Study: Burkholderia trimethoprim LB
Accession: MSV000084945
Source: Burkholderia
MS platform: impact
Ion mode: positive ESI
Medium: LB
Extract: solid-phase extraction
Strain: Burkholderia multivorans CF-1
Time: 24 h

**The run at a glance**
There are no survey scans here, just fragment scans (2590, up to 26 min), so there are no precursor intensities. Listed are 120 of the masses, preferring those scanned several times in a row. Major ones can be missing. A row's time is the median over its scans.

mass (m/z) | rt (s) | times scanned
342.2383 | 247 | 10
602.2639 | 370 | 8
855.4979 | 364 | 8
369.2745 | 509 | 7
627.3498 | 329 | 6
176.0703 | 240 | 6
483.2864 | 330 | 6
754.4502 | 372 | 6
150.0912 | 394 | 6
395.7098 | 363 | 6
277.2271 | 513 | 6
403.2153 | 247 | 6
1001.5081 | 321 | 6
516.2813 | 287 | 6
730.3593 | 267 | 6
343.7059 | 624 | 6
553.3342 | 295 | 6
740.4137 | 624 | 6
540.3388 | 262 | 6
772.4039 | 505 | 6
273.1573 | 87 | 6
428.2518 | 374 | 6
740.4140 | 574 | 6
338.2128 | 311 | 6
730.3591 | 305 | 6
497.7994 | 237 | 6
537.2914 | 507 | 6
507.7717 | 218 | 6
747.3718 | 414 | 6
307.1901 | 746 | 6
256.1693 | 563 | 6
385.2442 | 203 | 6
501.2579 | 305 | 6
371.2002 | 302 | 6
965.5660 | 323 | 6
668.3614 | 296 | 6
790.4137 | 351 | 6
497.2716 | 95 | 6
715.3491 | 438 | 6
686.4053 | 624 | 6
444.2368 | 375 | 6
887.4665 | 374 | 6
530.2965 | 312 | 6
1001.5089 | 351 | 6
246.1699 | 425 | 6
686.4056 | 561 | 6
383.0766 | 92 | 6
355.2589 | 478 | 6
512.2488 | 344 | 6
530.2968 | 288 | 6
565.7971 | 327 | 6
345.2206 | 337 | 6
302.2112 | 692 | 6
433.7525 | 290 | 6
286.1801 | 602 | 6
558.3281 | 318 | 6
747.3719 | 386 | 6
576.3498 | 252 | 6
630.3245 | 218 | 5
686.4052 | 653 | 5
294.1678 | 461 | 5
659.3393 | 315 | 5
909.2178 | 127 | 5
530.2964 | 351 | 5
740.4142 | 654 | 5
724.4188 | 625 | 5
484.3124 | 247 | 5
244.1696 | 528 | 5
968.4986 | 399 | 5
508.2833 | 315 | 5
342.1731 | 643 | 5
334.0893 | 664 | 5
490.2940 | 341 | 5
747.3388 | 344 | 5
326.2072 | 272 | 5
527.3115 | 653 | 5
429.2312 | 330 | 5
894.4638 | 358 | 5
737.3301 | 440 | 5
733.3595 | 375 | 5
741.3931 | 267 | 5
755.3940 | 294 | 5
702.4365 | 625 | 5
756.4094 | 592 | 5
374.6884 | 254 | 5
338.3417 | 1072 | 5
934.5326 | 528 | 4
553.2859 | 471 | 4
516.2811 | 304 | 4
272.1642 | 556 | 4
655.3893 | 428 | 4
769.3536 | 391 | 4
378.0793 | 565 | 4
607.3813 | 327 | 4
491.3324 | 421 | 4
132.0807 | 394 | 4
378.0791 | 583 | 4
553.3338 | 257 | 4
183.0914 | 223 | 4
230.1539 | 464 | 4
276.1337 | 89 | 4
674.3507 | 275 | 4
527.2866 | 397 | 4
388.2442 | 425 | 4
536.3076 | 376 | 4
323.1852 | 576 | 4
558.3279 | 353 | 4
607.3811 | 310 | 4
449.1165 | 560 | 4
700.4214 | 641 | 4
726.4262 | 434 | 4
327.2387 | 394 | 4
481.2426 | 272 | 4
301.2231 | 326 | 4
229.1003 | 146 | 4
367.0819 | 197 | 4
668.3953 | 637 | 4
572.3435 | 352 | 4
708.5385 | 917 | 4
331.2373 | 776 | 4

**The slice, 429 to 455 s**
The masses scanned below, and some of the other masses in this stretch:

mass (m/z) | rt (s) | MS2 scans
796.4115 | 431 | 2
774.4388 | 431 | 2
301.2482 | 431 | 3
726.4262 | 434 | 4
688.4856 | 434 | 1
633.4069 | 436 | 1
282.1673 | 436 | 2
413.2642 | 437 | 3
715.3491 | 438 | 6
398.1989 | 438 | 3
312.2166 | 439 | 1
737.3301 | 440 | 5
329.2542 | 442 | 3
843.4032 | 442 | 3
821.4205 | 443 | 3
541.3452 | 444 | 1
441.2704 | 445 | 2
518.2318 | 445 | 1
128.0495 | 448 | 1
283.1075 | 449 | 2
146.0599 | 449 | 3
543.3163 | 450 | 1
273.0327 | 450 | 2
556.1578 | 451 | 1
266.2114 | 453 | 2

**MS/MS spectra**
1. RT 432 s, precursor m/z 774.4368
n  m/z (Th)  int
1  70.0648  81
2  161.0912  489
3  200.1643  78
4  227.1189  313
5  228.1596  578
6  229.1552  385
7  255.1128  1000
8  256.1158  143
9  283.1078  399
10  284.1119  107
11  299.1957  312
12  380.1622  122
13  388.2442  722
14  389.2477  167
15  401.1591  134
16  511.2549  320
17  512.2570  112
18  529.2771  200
Small ions: 70.0648 C4H8N+. No confident formula. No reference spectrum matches.

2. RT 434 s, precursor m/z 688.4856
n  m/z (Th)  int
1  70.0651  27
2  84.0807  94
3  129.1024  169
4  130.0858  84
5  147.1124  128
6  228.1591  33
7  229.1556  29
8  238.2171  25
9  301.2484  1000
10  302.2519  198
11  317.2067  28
Small ions: 147.1124 C6H15N2O2+, 130.0858 C6H12NO2+, 129.1024 C6H13N2O+, 84.0807 C5H10N+. No confident formula. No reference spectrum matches.

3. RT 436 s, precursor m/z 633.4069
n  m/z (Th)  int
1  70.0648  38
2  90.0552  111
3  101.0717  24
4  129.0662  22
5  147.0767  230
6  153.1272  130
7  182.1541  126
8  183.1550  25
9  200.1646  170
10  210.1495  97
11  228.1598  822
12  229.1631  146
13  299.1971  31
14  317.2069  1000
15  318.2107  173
The ion is C30H57N4O10+. (p = 0.92). Likely class: Carboxylic acids and derivatives.
Peaks:
90.0552 C3H8NO2+
147.0767 C5H11N2O3+
153.1272 C10H17O+
182.1541 C11H20NO+
200.1646 C11H22NO2+
210.1495 C12H20NO2+
228.1598 C12H22NO3+
317.2069 C15H29N2O5+

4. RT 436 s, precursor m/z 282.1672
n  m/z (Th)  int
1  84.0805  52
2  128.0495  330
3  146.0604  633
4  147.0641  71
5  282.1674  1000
The ion is C13H25NNaO4+. This ion alone may not settle the call.

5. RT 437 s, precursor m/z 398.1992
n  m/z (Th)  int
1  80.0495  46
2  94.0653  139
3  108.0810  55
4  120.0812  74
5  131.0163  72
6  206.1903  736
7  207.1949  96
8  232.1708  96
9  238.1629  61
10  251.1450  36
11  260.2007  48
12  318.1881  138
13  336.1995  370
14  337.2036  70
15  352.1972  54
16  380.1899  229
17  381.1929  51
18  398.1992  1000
Losses from the precursor: H2O to 380.1899. Ranked ion formulas (unconfirmed): C20H32NO5S+ 0.78. Under C20H32NO5S+: peaks explained: 380.1899 C20H30NO4S+, 336.1995 C19H30NO2S+, 318.1881 C19H28NOS+, 260.2007 C17H26NO+, 238.1629 C14H24NS+, 206.1903 C14H24N+, 131.0163 C5H7O2S+, 120.0812 C8H10N+, 108.0810 C7H10N+, 94.0653 C6H8N+, 80.0495 C5H6N+. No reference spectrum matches.

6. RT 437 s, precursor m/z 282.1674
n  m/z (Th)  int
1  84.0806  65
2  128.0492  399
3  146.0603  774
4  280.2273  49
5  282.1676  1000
The ion is C13H25NNaO4+. This ion alone may not settle the call.

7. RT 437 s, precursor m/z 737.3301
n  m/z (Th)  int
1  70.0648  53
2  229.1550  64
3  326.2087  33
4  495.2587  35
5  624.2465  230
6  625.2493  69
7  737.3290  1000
Best ion formula, uncertain: C35H50N6NaO8S+. This ion alone may not settle the call. (p = 0.74).
Peaks:
70.0648 C4H8N+
229.1550 C11H21N2O3+
326.2087 C19H29NNaO2+
737.3290 C35H50N6NaO8S+ (precursor)

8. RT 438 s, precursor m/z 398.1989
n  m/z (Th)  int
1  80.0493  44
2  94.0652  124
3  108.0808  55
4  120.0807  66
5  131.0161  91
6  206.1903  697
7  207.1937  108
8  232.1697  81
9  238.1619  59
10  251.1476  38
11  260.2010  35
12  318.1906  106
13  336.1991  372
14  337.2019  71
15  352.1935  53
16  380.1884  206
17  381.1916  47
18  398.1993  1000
Precursor ion composition C20H32NO5S+; no structure assigned.
Peaks:
80.0493 C5H6N+
94.0652 C6H8N+
108.0808 C7H10N+
120.0807 C8H10N+
131.0161 C5H7O2S+
206.1903 C14H24N+
232.1697 C15H22NO+
238.1619 C14H24NS+
260.2010 C17H26NO+
336.1991 C19H30NO2S+ (CH2O3 lost)
352.1935 C19H30NO3S+ (CH2O2 lost)
380.1884 C20H30NO4S+ (H2O lost)
398.1993 C20H32NO5S+ (precursor)

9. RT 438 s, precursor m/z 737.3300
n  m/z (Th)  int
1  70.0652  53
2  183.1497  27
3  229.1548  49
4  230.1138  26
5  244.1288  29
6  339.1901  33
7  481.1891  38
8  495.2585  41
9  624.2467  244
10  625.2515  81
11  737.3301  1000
Likely formula C35H50N6O8S ([M+Na]+, ion C35H50N6NaO8S+). This ion alone may not settle the call. (p = 0.75).
Peaks:
70.0652 C4H8N+
183.1497 C10H19N2O+
229.1548 C11H21N2O3+
230.1138 C9H16N3O4+
244.1288 C10H18N3O4+
339.1901 C16H24N6NaO+
737.3301 C35H50N6NaO8S+ (precursor)

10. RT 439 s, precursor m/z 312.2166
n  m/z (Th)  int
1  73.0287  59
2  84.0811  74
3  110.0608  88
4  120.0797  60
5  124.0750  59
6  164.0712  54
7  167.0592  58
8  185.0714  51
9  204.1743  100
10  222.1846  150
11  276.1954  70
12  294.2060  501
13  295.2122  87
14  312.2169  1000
The ion is C17H30NO4+. (p = 0.99).
Peaks:
73.0287 C3H5O2+
84.0811 C5H10N+
110.0608 C6H8NO+
124.0750 C7H10NO+
164.0712 C9H10NO2+
204.1743 C14H22N+
222.1846 C14H24NO+ (C3H6O3 lost)
276.1954 C17H26NO2+ (2 H2O lost)
294.2060 C17H28NO3+ (H2O lost)
312.2169 C17H30NO4+ (precursor)

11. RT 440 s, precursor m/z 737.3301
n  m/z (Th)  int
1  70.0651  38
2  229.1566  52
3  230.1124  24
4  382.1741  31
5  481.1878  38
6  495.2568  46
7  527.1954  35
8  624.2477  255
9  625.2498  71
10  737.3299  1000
Likely formula C35H50N6O8S ([M+Na]+, ion C35H50N6NaO8S+). (p = 0.84). Likely class: Polypeptides. This ion alone may not settle the call.
Peaks:
70.0651 C4H8N+
229.1566 C14H22NaO+
737.3299 C35H50N6NaO8S+ (precursor)

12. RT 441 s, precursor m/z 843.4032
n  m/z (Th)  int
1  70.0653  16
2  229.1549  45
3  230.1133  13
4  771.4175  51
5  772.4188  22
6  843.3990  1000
Likely formula C41H56N8O10 ([M+Na]+, ion C41H56N8NaO10+). This ion alone may not settle the call. (p = 0.73).
Peaks:
70.0653 C4H8N+
229.1549 C11H21N2O3+
843.3990 C41H56N8NaO10+ (precursor)

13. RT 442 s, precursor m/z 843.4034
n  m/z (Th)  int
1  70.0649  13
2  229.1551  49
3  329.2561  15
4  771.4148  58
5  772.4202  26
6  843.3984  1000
Best ion formula, uncertain: C41H56N8NaO10+. This ion alone may not settle the call. (p = 0.70).
Peaks:
70.0649 C4H8N+
229.1551 C11H21N2O3+
329.2561 C19H34N2NaO+
771.4148 C39H56N8NaO7+ (C2O3 lost)
843.3984 C41H56N8NaO10+ (precursor)

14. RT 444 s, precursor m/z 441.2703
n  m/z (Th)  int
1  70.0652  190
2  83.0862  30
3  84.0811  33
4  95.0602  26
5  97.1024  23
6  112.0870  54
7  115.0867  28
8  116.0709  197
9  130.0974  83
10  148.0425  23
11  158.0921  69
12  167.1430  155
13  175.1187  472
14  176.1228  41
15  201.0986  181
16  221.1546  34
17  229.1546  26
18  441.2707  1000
Likely formula C21H36N4O6 ([M+H]+, ion C21H37N4O6+). (p = 0.88). Likely class: Carboxylic acids and derivatives.
Peaks:
70.0652 C4H8N+
83.0862 C6H11+
84.0811 C5H10N+
95.0602 C5H7N2+
112.0870 C5H10N3+
115.0867 C5H11N2O+
116.0709 C5H10NO2+
130.0974 C5H12N3O+
158.0921 C6H12N3O2+
167.1430 C11H19O+
175.1187 C6H15N4O2+
201.0986 C7H13N4O3+
229.1546 C11H21N2O3+
441.2707 C21H37N4O6+ (precursor)

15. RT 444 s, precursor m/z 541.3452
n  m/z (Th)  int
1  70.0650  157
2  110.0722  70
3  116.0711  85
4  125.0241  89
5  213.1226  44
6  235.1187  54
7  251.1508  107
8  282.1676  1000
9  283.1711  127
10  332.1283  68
Likely formula C13H25NO4 ([2M+Na]+, ion C26H50N2NaO8+). This ion alone may not settle the call. (p = 0.71).
Peaks:
70.0650 C4H8N+
116.0711 C5H10NO2+
125.0241 C6H5O3+
213.1226 C10H17N2O3+
282.1676 C13H25NNaO4+

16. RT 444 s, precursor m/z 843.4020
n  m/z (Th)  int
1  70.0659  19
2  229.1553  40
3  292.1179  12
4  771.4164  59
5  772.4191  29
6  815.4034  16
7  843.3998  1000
Likely formula C41H56N8O10 ([M+Na]+, ion C41H56N8NaO10+). This ion alone may not settle the call. (p = 0.83).
Peaks:
70.0659 C4H8N+
292.1179 C15H18NO5+
815.4034 C40H56N8NaO9+ (CO lost)
843.3998 C41H56N8NaO10+ (precursor)

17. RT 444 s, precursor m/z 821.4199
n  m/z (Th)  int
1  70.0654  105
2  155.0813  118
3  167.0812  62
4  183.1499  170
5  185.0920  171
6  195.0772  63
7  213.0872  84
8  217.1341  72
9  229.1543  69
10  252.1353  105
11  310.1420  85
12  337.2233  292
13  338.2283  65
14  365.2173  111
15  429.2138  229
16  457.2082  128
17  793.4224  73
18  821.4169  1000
Appears at about the same time as scan 12, and the two masses fit one molecule, C41H56N8O10, as [M+Na]+ there and [M+H]+ here. That would make the ion C41H57N8O10+.
Peaks:
70.0654 C4H8N+
155.0813 C7H11N2O2+
167.0812 C8H11N2O2+
183.1499 C10H19N2O+
185.0920 C8H13N2O3+
195.0772 C9H11N2O3+
213.0872 C9H13N2O4+
217.1341 C13H17N2O+
229.1543 C11H21N2O3+
252.1353 C14H20O4+•
310.1420 C17H18N4O2+•
337.2233 C17H29N4O3+
793.4224 C40H57N8O9+ (CO lost)
821.4169 C41H57N8O10+ (precursor)

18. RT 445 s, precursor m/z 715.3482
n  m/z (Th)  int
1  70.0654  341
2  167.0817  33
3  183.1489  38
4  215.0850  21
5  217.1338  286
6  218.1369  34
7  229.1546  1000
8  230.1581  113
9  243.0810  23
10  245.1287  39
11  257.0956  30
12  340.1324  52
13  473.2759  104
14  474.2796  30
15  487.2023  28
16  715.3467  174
Comes out with scan 9, and the two masses fit one molecule, C35H50N6O8S, as [M+Na]+ there and [M+H]+ here. So this ion is probably C35H51N6O8S+.
Peaks:
70.0654 C4H8N+
217.1338 C13H17N2O+
229.1546 C11H21N2O3+
715.3467 C35H51N6O8S+ (precursor)

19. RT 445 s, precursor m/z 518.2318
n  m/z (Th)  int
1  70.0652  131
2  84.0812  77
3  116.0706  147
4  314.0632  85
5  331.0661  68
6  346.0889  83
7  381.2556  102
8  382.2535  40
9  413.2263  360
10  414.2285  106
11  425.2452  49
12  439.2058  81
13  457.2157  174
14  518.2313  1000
Small ions: 116.0706 C5H10NO2+, 84.0812 C5H10N+, 70.0652 C4H8N+. Possible markers: 84.0812 (lysine or pipecolate immonium), 70.0652 (proline immonium). No confident formula. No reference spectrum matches.

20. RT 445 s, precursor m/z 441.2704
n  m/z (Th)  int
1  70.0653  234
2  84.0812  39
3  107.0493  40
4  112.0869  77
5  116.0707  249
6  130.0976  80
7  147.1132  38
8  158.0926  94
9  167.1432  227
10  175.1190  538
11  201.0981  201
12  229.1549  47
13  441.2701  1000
Likely formula C21H36N4O6 ([M+H]+, ion C21H37N4O6+). (p = 0.88). Likely class: Carboxylic acids and derivatives.
Peaks:
70.0653 C4H8N+
84.0812 C5H10N+
107.0493 C7H7O+
112.0869 C5H10N3+
116.0707 C5H10NO2+
130.0976 C5H12N3O+
147.1132 C6H15N2O2+
158.0926 C6H12N3O2+
167.1432 C11H19O+
175.1190 C6H15N4O2+
201.0981 C7H13N4O3+
229.1549 C11H21N2O3+
441.2701 C21H37N4O6+ (precursor)

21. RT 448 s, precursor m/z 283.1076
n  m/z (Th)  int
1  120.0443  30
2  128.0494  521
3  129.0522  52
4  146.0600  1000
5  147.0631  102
Likely formula C16H14N2O3 ([M+H]+, ion C16H15N2O3+). (p = 0.87).
Peaks:
128.0494 C9H6N+
146.0600 C9H8NO+

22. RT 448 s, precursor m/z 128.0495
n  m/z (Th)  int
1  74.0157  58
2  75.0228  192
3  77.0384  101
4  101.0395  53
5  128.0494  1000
The ion is C9H6N+. (p = 1.00).
Peaks:
101.0395 C8H5+ (HCN lost)
128.0494 C9H6N+ (precursor)

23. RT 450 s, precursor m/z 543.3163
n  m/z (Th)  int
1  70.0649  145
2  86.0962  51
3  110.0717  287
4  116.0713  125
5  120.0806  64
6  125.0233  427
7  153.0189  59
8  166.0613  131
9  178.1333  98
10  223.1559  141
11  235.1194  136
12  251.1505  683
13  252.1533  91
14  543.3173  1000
Small ions: 125.0233 C6H5O3+, 120.0806 C8H10N+, 86.0962 C5H12N+, 70.0649 C4H8N+. Possible markers: 70.0649 (proline immonium). No confident formula. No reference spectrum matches.

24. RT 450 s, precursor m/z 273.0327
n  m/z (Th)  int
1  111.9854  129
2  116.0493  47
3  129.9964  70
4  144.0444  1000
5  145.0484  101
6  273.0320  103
[M+H]+ of C13H8N2O3S, probably Indolokine A5, O=C(O)c1csc(C(=O)c2c[nH]c3ccccc23)n1. (p = 0.74). Likely class: Indoles and derivatives.
Peaks:
111.9854 C4H2NOS+
116.0493 C8H6N+ from *c1c[nH]c2ccccc12
129.9964 C4H4NO2S+ from *c1nc(C(=O)O)cs1
144.0444 C9H6NO+ from *C(=O)c1c[nH]c2ccccc12
273.0320 C13H9N2O3S+ (precursor)
Possible structures for C13H8N2O3S [M+H]+ (probability):
Indolokine A5, O=C(O)c1csc(C(=O)c2c[nH]c3ccccc23)n1 74%
1H-indole-3-carbonyl 1,3-thiazole-4-carboxylate, O=C(OC(=O)c1c[nH]c2ccccc12)c1cscn1 3%
not listed 23%

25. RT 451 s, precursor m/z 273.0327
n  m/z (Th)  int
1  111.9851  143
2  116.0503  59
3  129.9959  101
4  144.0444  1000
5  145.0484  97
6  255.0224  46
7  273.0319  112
[M+H]+ of C13H8N2O3S, probably Indolokine A5, O=C(O)c1csc(C(=O)c2c[nH]c3ccccc23)n1. (p = 0.74). Likely class: Indoles and derivatives.
Peaks:
111.9851 C4H2NOS+
116.0503 C8H6N+ from *c1c[nH]c2ccccc12
129.9959 C4H4NO2S+ from *c1nc(C(=O)O)cs1
144.0444 C9H6NO+ from *C(=O)c1c[nH]c2ccccc12
255.0224 C13H7N2O2S+ (H2O lost)
273.0319 C13H9N2O3S+ (precursor)
Possible structures for C13H8N2O3S [M+H]+ (probability):
Indolokine A5, O=C(O)c1csc(C(=O)c2c[nH]c3ccccc23)n1 74%
1H-indole-3-carbonyl 1,3-thiazole-4-carboxylate, O=C(OC(=O)c1c[nH]c2ccccc12)c1cscn1 3%
not listed 23%

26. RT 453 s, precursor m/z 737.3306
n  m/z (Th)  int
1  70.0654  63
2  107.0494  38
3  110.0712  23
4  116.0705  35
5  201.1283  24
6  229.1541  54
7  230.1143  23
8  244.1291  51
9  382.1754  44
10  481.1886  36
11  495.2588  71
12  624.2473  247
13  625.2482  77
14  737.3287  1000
Small ions: 116.0705 C5H10NO2+, 110.0712 C5H8N3+, 107.0494 C7H7O+, 70.0654 C4H8N+. Possible markers: 70.0654 (proline immonium). No confident formula. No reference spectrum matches.

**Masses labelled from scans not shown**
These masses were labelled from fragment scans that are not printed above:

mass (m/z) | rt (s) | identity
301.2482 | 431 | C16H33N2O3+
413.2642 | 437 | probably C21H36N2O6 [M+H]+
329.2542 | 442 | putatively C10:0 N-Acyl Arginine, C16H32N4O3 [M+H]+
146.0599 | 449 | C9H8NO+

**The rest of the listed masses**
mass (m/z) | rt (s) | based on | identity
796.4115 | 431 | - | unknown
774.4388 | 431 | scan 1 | unknown
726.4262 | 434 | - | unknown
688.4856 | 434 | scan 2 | unknown
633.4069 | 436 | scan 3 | C30H57N4O10+
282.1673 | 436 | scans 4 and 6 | probably C13H25NNaO4+
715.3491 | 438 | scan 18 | probably C35H50N6O8S [M+H]+
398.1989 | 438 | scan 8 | C20H32NO5S+
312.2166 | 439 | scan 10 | C17H30NO4+
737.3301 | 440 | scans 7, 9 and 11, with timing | probably [M+Na]+ of the molecule that gives 715.3491 (C35H50N6O8S)
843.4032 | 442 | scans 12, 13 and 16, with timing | probably [M+Na]+ of the molecule that gives 821.4205 (C41H56N8O10)
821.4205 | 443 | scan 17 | probably C41H56N8O10 [M+H]+
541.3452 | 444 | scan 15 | probably C13H25NO4 [2M+Na]+
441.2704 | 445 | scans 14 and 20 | probably C21H36N4O6 [M+H]+
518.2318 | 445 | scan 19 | unknown
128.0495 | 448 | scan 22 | C9H6N+
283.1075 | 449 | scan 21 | probably C16H14N2O3 [M+H]+
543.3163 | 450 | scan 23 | unknown
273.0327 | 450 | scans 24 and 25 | likely Indolokine A5, C13H8N2O3S [M+H]+
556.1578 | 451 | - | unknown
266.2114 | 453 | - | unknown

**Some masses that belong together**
- At 438 s, 2 masses probably come from one molecule, C35H50N6O8S: 715.3491 [M+H]+ and 737.3301 [M+Na]+.
- At 443 s, 2 masses probably come from one molecule, C41H56N8O10: 821.4205 [M+H]+ and 843.4032 [M+Na]+.